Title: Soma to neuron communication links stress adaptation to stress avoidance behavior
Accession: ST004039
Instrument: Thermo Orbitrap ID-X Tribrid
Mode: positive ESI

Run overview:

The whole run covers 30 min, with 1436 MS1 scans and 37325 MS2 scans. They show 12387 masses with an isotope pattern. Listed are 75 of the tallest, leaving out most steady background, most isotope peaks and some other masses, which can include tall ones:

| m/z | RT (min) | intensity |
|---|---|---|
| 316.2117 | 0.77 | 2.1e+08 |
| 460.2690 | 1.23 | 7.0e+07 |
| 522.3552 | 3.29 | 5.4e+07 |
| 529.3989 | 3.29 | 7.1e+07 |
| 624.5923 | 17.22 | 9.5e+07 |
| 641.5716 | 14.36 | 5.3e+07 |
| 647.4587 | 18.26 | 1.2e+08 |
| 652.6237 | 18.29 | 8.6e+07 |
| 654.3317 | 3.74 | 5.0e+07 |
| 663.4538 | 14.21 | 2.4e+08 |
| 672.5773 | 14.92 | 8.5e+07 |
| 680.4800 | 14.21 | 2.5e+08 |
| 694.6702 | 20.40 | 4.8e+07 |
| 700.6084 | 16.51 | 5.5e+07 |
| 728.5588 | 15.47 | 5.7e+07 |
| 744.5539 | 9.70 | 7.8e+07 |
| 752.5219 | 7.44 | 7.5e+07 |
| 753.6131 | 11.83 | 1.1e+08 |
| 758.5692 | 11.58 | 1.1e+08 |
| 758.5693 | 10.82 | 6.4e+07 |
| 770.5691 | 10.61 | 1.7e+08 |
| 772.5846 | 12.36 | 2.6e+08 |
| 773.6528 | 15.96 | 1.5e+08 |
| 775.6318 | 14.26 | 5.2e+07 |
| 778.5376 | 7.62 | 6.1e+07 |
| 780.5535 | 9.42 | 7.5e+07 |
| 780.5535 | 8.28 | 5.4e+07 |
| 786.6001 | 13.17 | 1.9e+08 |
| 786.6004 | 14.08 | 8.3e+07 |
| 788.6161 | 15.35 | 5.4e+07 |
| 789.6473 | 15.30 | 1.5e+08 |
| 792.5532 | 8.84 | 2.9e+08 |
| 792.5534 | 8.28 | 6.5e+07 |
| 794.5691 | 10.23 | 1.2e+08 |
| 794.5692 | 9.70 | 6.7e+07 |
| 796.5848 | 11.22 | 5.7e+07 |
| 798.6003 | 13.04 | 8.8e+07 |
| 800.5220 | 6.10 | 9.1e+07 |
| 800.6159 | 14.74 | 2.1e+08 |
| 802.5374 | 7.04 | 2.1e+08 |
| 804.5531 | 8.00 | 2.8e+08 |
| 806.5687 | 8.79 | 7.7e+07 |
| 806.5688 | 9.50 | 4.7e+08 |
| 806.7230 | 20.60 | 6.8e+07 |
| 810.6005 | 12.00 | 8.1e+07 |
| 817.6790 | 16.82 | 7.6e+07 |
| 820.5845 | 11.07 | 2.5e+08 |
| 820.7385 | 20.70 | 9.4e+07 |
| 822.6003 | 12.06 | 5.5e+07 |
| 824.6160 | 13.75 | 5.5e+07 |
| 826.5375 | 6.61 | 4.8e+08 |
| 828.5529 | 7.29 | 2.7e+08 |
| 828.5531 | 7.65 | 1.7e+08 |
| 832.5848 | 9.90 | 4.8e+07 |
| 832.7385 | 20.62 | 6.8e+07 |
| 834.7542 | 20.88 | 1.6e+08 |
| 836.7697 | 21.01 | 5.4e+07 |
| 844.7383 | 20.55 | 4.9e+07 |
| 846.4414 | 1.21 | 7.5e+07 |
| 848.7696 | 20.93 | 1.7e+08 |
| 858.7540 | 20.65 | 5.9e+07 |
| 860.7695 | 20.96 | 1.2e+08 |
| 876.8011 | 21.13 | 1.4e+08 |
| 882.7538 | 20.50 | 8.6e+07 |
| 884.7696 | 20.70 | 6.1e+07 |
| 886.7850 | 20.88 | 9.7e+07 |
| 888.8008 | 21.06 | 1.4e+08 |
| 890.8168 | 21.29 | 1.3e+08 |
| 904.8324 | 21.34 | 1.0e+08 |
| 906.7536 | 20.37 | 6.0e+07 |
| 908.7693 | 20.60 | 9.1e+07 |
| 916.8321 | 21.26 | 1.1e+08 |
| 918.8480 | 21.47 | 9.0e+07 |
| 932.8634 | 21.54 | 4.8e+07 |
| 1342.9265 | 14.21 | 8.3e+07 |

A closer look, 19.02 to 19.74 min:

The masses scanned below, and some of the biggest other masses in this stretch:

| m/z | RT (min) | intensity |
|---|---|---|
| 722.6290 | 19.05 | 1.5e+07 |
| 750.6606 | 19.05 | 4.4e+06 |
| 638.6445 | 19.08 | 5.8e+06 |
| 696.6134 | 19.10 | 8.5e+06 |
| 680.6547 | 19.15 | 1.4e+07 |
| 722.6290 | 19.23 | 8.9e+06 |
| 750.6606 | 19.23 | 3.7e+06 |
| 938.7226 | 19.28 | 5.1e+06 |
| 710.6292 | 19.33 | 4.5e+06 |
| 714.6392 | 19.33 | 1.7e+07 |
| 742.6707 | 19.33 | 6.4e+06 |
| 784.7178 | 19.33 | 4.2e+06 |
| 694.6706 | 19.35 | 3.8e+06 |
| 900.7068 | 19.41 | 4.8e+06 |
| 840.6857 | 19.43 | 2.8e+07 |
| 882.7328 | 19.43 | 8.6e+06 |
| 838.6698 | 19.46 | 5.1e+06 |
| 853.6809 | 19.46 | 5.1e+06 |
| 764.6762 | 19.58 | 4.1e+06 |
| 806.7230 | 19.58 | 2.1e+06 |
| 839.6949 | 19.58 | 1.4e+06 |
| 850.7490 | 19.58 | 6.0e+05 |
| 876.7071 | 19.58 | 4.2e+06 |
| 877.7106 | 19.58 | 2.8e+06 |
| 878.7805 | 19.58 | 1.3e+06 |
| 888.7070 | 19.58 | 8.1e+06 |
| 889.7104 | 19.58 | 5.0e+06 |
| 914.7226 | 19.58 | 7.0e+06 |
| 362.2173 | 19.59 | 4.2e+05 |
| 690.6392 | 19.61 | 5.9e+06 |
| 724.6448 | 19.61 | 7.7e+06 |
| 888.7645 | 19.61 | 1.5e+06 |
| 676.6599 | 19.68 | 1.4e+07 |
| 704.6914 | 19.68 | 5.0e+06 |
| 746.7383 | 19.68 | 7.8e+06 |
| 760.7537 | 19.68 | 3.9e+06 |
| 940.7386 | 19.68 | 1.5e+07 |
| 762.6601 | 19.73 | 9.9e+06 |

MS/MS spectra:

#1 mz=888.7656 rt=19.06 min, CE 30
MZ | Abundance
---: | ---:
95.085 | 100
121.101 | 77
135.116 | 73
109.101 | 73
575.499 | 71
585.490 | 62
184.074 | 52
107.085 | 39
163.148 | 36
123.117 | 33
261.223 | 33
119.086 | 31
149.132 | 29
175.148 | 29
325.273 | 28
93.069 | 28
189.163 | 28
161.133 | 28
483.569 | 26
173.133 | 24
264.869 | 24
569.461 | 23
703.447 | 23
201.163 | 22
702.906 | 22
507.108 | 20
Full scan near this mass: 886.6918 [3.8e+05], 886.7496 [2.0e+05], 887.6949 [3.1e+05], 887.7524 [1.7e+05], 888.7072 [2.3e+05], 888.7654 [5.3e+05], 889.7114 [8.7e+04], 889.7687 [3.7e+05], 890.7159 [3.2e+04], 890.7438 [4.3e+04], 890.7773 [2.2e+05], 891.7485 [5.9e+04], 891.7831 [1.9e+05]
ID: Small ions: 163.148 C12H19+, 161.133 C12H17+, 149.132 C11H17+, 135.116 C10H15+, 123.117 C9H15+, 121.101 C9H13+, 119.086 C9H11+, 109.101 C8H13+, 107.085 C8H11+, 95.085 C7H11+, 93.069 C7H9+. Formula: undetermined. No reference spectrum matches.

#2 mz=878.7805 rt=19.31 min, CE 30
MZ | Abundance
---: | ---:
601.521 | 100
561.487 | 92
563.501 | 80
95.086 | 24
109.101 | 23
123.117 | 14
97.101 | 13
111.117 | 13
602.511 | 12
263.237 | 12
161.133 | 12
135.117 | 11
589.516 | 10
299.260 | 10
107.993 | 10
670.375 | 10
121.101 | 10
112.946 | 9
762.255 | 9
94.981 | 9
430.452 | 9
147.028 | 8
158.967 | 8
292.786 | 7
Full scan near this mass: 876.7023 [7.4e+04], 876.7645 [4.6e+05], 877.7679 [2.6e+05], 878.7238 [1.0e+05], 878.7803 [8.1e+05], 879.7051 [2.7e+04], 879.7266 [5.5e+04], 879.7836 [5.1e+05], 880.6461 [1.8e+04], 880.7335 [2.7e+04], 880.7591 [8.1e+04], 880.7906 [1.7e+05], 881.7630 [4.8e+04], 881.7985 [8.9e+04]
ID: Best ion formula, uncertain: C54H104NO7+. (p = 0.90).
Peak formulas, by exact mass:
  95.086 = C7H11+
  97.101 = C7H13+
  109.101 = C8H13+
  111.117 = C8H15+
  121.101 = C9H13+
  123.117 = C9H15+
  135.117 = C10H15+
  147.028 = C5H7O5+
  161.133 = C12H17+
  263.237 = C18H31O+
  299.260 = C21H33N+•
  561.487 = C36H65O4+
  563.501 = C36H67O4+

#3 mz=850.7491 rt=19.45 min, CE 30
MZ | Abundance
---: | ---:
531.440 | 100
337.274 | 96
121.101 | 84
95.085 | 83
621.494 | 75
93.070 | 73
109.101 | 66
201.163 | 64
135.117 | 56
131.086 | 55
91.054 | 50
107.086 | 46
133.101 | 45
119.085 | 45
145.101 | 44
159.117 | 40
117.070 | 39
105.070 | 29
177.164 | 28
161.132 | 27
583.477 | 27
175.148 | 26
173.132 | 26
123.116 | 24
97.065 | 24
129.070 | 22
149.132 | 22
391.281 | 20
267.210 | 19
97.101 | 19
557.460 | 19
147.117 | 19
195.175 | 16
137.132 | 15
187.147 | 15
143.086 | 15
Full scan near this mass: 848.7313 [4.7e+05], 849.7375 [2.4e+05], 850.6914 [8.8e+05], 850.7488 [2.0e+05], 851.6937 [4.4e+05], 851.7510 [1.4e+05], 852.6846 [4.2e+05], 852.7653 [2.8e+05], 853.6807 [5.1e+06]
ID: Small ions: 173.132 C13H17+, 161.132 C12H17+, 159.117 C12H15+, 149.132 C11H17+, 145.101 C11H13+, 137.132 C10H17+, 135.117 C10H15+, 133.101 C10H13+, 131.086 C10H11+, 129.070 C10H9+, 123.116 C9H15+, 121.101 C9H13+, 119.085 C9H11+, 117.070 C9H9+, 109.101 C8H13+, 107.086 C8H11+, 105.070 C8H9+, 97.101 C7H13+, 97.065 C6H9O+, 95.085 C7H11+, 93.070 C7H9+, 91.054 C7H7+. Often a marker: 91.054 (benzyl or tropylium); isomers are possible. Formula: undetermined. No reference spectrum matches. The spectrum may be mixed.

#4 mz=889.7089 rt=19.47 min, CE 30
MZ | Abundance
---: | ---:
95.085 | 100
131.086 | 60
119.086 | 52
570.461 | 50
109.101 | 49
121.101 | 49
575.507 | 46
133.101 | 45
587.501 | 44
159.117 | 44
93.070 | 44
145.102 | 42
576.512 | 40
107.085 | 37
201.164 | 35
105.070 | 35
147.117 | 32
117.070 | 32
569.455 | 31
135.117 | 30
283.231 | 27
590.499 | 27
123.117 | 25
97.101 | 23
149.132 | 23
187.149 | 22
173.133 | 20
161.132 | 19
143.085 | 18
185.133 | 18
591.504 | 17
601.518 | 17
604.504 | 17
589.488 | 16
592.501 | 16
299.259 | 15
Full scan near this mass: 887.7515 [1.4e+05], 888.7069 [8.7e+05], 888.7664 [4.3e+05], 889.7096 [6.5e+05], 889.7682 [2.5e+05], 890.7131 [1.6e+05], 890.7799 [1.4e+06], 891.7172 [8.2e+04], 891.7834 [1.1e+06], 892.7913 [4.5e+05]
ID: The ion is C57H94NO6+. What was isolated is the M+1 isotope of that ion. (p = 0.97)

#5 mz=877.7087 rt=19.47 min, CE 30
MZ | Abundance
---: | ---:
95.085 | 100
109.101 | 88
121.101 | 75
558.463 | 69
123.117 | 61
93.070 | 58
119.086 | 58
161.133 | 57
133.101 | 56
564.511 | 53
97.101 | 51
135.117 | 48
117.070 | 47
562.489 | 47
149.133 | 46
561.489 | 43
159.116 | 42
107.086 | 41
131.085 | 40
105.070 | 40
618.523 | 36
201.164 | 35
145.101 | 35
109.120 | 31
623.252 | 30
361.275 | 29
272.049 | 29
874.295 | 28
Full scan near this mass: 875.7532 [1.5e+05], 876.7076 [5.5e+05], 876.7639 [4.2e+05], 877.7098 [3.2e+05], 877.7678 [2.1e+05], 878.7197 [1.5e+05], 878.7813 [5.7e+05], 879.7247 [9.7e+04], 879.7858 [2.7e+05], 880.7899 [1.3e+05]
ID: Best ion formula, uncertain: C56H94NO6+. What was isolated is the M+1 isotope of that ion. (p = 0.79)

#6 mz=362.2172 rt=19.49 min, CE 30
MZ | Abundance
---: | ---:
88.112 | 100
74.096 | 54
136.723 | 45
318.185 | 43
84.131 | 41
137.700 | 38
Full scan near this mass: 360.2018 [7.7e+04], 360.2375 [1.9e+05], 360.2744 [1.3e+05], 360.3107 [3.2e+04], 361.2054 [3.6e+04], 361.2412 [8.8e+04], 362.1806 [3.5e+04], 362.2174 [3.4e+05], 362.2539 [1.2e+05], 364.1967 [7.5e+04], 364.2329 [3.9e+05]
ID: Best ion formula, uncertain: C17H32NO7+. This scan alone may not settle the call. Some main peaks are unassigned, so the spectrum may be mixed.

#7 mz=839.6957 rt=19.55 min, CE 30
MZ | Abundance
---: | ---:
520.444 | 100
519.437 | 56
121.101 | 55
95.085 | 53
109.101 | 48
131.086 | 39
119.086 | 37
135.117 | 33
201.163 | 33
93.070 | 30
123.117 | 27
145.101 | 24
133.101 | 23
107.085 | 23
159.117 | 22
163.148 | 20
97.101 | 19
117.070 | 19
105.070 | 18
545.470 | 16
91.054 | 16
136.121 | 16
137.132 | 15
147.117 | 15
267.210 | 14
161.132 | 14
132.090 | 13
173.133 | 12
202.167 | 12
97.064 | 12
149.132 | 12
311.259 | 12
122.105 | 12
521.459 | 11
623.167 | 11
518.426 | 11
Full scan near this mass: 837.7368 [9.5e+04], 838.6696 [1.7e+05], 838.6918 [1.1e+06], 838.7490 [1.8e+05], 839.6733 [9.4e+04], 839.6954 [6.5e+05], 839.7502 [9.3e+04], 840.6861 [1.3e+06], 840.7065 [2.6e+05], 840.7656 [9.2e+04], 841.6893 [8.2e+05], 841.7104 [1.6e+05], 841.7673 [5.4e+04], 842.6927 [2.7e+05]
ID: The ion is C53H92NO6+. What was isolated is the M+1 isotope of that ion. (p = 0.98)

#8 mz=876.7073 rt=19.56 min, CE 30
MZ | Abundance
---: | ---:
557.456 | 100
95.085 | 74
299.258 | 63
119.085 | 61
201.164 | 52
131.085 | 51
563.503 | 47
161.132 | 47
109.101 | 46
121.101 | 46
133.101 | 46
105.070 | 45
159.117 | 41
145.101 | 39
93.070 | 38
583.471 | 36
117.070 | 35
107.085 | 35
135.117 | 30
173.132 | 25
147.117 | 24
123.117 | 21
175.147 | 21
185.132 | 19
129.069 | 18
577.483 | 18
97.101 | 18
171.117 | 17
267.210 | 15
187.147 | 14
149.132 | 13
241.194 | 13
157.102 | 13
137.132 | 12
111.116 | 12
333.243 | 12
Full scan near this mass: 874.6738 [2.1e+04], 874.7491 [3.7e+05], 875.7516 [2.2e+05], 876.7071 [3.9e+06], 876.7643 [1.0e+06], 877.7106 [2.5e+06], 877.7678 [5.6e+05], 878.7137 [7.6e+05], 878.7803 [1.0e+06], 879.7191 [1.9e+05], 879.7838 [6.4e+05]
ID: Level 3: TG 53:9 | C56H90O6 | [M+NH4]+.
Peak formulas, by exact mass:
  93.070 = C7H9+
  95.085 = C7H11+
  97.101 = C7H13+
  105.070 = C8H9+
  107.085 = C8H11+
  109.101 = C8H13+
  111.116 = C8H15+
  117.070 = C9H9+
  119.085 = C9H11+
  121.101 = C9H13+
  123.117 = C9H15+
  129.069 = C10H9+
  131.085 = C10H11+
  133.101 = C10H13+
  135.117 = C10H15+
  137.132 = C10H17+
  145.101 = C11H13+
  147.117 = C11H15+
  149.132 = C11H17+
  157.102 = C12H13+
  159.117 = C12H15+
  161.132 = C12H17+
  171.117 = C13H15+
  173.132 = C13H17+
  175.147 = C13H19+
  185.132 = C14H17+
  187.147 = C14H19+
  201.164 = C15H21+
  241.194 = C18H25+
  267.210 = C20H27+
  299.258 = C18H35O3+
  557.456 = C36H61O4+
  563.503 = C36H67O4+
  577.483 = C36H65O5+
  583.471 = C38H63O4+

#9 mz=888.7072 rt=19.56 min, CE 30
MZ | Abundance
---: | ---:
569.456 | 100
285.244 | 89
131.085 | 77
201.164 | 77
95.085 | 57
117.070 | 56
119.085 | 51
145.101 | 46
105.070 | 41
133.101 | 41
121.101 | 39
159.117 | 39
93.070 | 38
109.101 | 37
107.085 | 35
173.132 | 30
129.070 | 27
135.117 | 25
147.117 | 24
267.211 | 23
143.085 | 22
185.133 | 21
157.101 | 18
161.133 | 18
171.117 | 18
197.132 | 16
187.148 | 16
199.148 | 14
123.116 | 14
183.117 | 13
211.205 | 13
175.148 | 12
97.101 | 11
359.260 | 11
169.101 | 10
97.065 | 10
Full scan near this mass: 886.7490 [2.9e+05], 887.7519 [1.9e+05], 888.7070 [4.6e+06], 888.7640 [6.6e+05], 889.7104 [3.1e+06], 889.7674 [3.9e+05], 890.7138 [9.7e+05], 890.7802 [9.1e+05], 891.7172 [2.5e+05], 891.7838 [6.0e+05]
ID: The ion is C57H94NO6+. (p = 1.00).
Peak formulas, by exact mass:
  93.070 = C7H9+
  95.085 = C7H11+
  97.065 = C6H9O+
  97.101 = C7H13+
  105.070 = C8H9+
  107.085 = C8H11+
  109.101 = C8H13+
  117.070 = C9H9+
  119.085 = C9H11+
  121.101 = C9H13+
  123.116 = C9H15+
  129.070 = C10H9+
  131.085 = C10H11+
  133.101 = C10H13+
  135.117 = C10H15+
  143.085 = C11H11+
  145.101 = C11H13+
  147.117 = C11H15+
  157.101 = C12H13+
  159.117 = C12H15+
  161.133 = C12H17+
  169.101 = C13H13+
  171.117 = C13H15+
  173.132 = C13H17+
  175.148 = C13H19+
  183.117 = C14H15+
  185.133 = C14H17+
  187.148 = C14H19+
  197.132 = C15H17+
  199.148 = C15H19+
  201.164 = C15H21+
  211.205 = C14H27O+
  267.211 = C20H27+
  285.244 = C20H31N+•
  359.260 = C26H33N+•
  569.456 = C37H61O4+

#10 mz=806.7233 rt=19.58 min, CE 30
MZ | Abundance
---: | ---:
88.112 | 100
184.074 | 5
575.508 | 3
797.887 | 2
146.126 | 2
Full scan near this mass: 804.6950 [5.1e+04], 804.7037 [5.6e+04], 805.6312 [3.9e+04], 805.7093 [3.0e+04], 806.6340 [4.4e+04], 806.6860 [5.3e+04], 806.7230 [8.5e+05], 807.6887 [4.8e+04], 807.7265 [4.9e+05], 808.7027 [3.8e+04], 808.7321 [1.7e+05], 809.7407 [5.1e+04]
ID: The ion is C50H96NO6+. (p = 0.94)

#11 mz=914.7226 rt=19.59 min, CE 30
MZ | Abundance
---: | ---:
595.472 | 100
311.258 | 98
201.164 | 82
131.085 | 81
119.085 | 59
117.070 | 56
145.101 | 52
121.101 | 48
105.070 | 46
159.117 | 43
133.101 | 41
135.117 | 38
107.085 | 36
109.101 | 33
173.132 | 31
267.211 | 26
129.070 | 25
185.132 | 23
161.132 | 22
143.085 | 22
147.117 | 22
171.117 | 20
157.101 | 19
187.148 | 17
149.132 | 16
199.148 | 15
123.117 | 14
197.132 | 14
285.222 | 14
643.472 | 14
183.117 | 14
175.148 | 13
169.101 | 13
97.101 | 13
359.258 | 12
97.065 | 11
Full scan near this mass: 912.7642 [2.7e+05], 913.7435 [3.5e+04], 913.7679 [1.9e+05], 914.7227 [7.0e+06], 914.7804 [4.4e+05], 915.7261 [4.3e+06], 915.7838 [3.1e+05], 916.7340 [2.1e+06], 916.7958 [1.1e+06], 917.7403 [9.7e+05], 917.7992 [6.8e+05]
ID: Level 3: TG 56:11 | C59H92O6 | [M+NH4]+. Sum composition; the individual chains are not resolved.
Peak formulas, by exact mass:
  97.065 = C6H9O+
  97.101 = C7H13+
  105.070 = C8H9+
  107.085 = C8H11+
  109.101 = C8H13+
  117.070 = C9H9+
  119.085 = C9H11+
  121.101 = C9H13+
  123.117 = C9H15+
  129.070 = C10H9+
  131.085 = C10H11+
  133.101 = C10H13+
  135.117 = C10H15+
  143.085 = C11H11+
  145.101 = C11H13+
  147.117 = C11H15+
  149.132 = C11H17+
  157.101 = C12H13+
  159.117 = C12H15+
  161.132 = C12H17+
  169.101 = C13H13+
  171.117 = C13H15+
  173.132 = C13H17+
  175.148 = C13H19+
  183.117 = C14H15+
  185.132 = C14H17+
  187.148 = C14H19+
  197.132 = C15H17+
  199.148 = C15H19+
  201.164 = C15H21+
  267.211 = C20H27+
  285.222 = C20H29O+
  311.258 = C19H35O3+
  359.258 = C23H35O3+
  595.472 = C39H63O4+
  643.472 = C43H63O4+

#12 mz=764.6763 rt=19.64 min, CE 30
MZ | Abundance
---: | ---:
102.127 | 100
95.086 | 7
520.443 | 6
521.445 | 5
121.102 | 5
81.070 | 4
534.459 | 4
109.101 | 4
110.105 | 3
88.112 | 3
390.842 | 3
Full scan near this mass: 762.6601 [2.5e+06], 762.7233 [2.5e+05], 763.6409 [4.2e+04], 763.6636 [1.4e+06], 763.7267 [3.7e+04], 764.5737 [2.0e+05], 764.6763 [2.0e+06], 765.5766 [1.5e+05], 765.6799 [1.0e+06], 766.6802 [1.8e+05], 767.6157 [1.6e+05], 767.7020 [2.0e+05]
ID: The ion is C47H90NO6+. (p = 0.90).
Peak formulas, by exact mass:
  81.070 = C6H9+
  95.086 = C7H11+
  121.102 = C9H13+

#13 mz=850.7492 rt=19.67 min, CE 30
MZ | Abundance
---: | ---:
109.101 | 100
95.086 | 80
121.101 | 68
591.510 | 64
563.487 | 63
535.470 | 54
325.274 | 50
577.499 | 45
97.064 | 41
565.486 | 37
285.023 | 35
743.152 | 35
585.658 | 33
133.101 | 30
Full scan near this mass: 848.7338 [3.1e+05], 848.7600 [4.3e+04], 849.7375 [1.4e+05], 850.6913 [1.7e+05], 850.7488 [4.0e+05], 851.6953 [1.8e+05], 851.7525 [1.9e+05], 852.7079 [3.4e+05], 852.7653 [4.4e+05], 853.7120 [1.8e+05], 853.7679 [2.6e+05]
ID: Best ion formula, uncertain: C52H100NO7+.
Peak formulas, by exact mass:
  95.086 = C7H11+
  97.064 = C6H9O+
  109.101 = C8H13+
  121.101 = C9H13+
  133.101 = C10H13+
  325.274 = C20H37O3+
  535.470 = C34H63O4+
  563.487 = C32H67O7+

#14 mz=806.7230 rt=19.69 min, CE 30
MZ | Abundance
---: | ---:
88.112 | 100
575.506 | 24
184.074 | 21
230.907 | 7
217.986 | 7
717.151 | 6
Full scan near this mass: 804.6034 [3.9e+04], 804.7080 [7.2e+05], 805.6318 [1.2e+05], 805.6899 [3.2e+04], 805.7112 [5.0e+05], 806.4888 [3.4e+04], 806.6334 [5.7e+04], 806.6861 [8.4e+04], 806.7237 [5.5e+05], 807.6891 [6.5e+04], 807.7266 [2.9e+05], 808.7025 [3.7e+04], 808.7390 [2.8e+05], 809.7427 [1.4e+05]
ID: The ion is C50H96NO6+. (p = 0.94)

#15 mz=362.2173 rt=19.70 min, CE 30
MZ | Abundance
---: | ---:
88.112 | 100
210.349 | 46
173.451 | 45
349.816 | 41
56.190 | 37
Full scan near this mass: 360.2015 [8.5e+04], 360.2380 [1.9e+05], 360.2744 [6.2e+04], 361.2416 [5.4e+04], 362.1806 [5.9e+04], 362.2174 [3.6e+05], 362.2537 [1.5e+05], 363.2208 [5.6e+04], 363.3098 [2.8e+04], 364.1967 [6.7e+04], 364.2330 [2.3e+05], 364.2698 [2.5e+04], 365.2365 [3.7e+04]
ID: Best ion formula, uncertain: C17H32NO7+. This scan alone may not settle the call. Some main peaks are unassigned, so the spectrum may be mixed.

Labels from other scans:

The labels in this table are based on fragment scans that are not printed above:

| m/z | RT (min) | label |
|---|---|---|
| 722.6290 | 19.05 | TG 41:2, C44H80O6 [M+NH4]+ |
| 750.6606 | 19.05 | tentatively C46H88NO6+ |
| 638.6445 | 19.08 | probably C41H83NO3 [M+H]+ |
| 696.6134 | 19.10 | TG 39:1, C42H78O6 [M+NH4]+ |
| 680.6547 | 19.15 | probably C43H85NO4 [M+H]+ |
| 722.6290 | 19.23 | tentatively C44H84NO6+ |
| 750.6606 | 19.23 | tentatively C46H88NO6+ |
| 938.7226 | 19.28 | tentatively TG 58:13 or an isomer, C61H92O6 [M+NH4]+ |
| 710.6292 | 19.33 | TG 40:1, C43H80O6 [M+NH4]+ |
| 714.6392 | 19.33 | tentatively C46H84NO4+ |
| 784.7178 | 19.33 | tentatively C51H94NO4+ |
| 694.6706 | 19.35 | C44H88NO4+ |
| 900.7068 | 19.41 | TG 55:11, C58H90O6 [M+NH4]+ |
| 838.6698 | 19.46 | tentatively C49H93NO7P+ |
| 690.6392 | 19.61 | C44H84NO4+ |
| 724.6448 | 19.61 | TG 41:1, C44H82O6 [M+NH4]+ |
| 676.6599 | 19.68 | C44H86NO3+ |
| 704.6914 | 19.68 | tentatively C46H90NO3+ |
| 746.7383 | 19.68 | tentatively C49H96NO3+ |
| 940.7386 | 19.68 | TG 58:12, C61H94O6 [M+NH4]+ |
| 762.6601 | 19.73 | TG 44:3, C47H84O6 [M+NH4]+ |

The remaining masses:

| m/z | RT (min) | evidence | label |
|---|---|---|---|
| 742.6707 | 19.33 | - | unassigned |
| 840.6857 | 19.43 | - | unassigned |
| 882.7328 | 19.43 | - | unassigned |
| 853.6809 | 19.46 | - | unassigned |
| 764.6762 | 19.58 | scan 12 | C47H90NO6+ |
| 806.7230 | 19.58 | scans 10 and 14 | C50H96NO6+ |
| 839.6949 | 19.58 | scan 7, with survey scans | probably an isotope peak of 838.6915 |
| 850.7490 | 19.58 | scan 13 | tentatively C52H100NO7+ |
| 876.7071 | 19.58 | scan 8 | TG 53:9, C56H90O6 [M+NH4]+ |
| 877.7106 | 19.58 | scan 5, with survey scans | probably an isotope peak of 876.7071 |
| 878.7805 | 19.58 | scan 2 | tentatively C54H104NO7+ |
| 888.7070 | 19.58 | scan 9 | C57H94NO6+ |
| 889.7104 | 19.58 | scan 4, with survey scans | probably an isotope peak of 888.7070 |
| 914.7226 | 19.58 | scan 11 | TG 56:11, C59H92O6 [M+NH4]+ |
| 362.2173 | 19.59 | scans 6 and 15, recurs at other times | tentatively C17H32NO7+ (the spectrum may be mixed) (perhaps background, or a peak's tail) |
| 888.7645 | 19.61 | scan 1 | unassigned |
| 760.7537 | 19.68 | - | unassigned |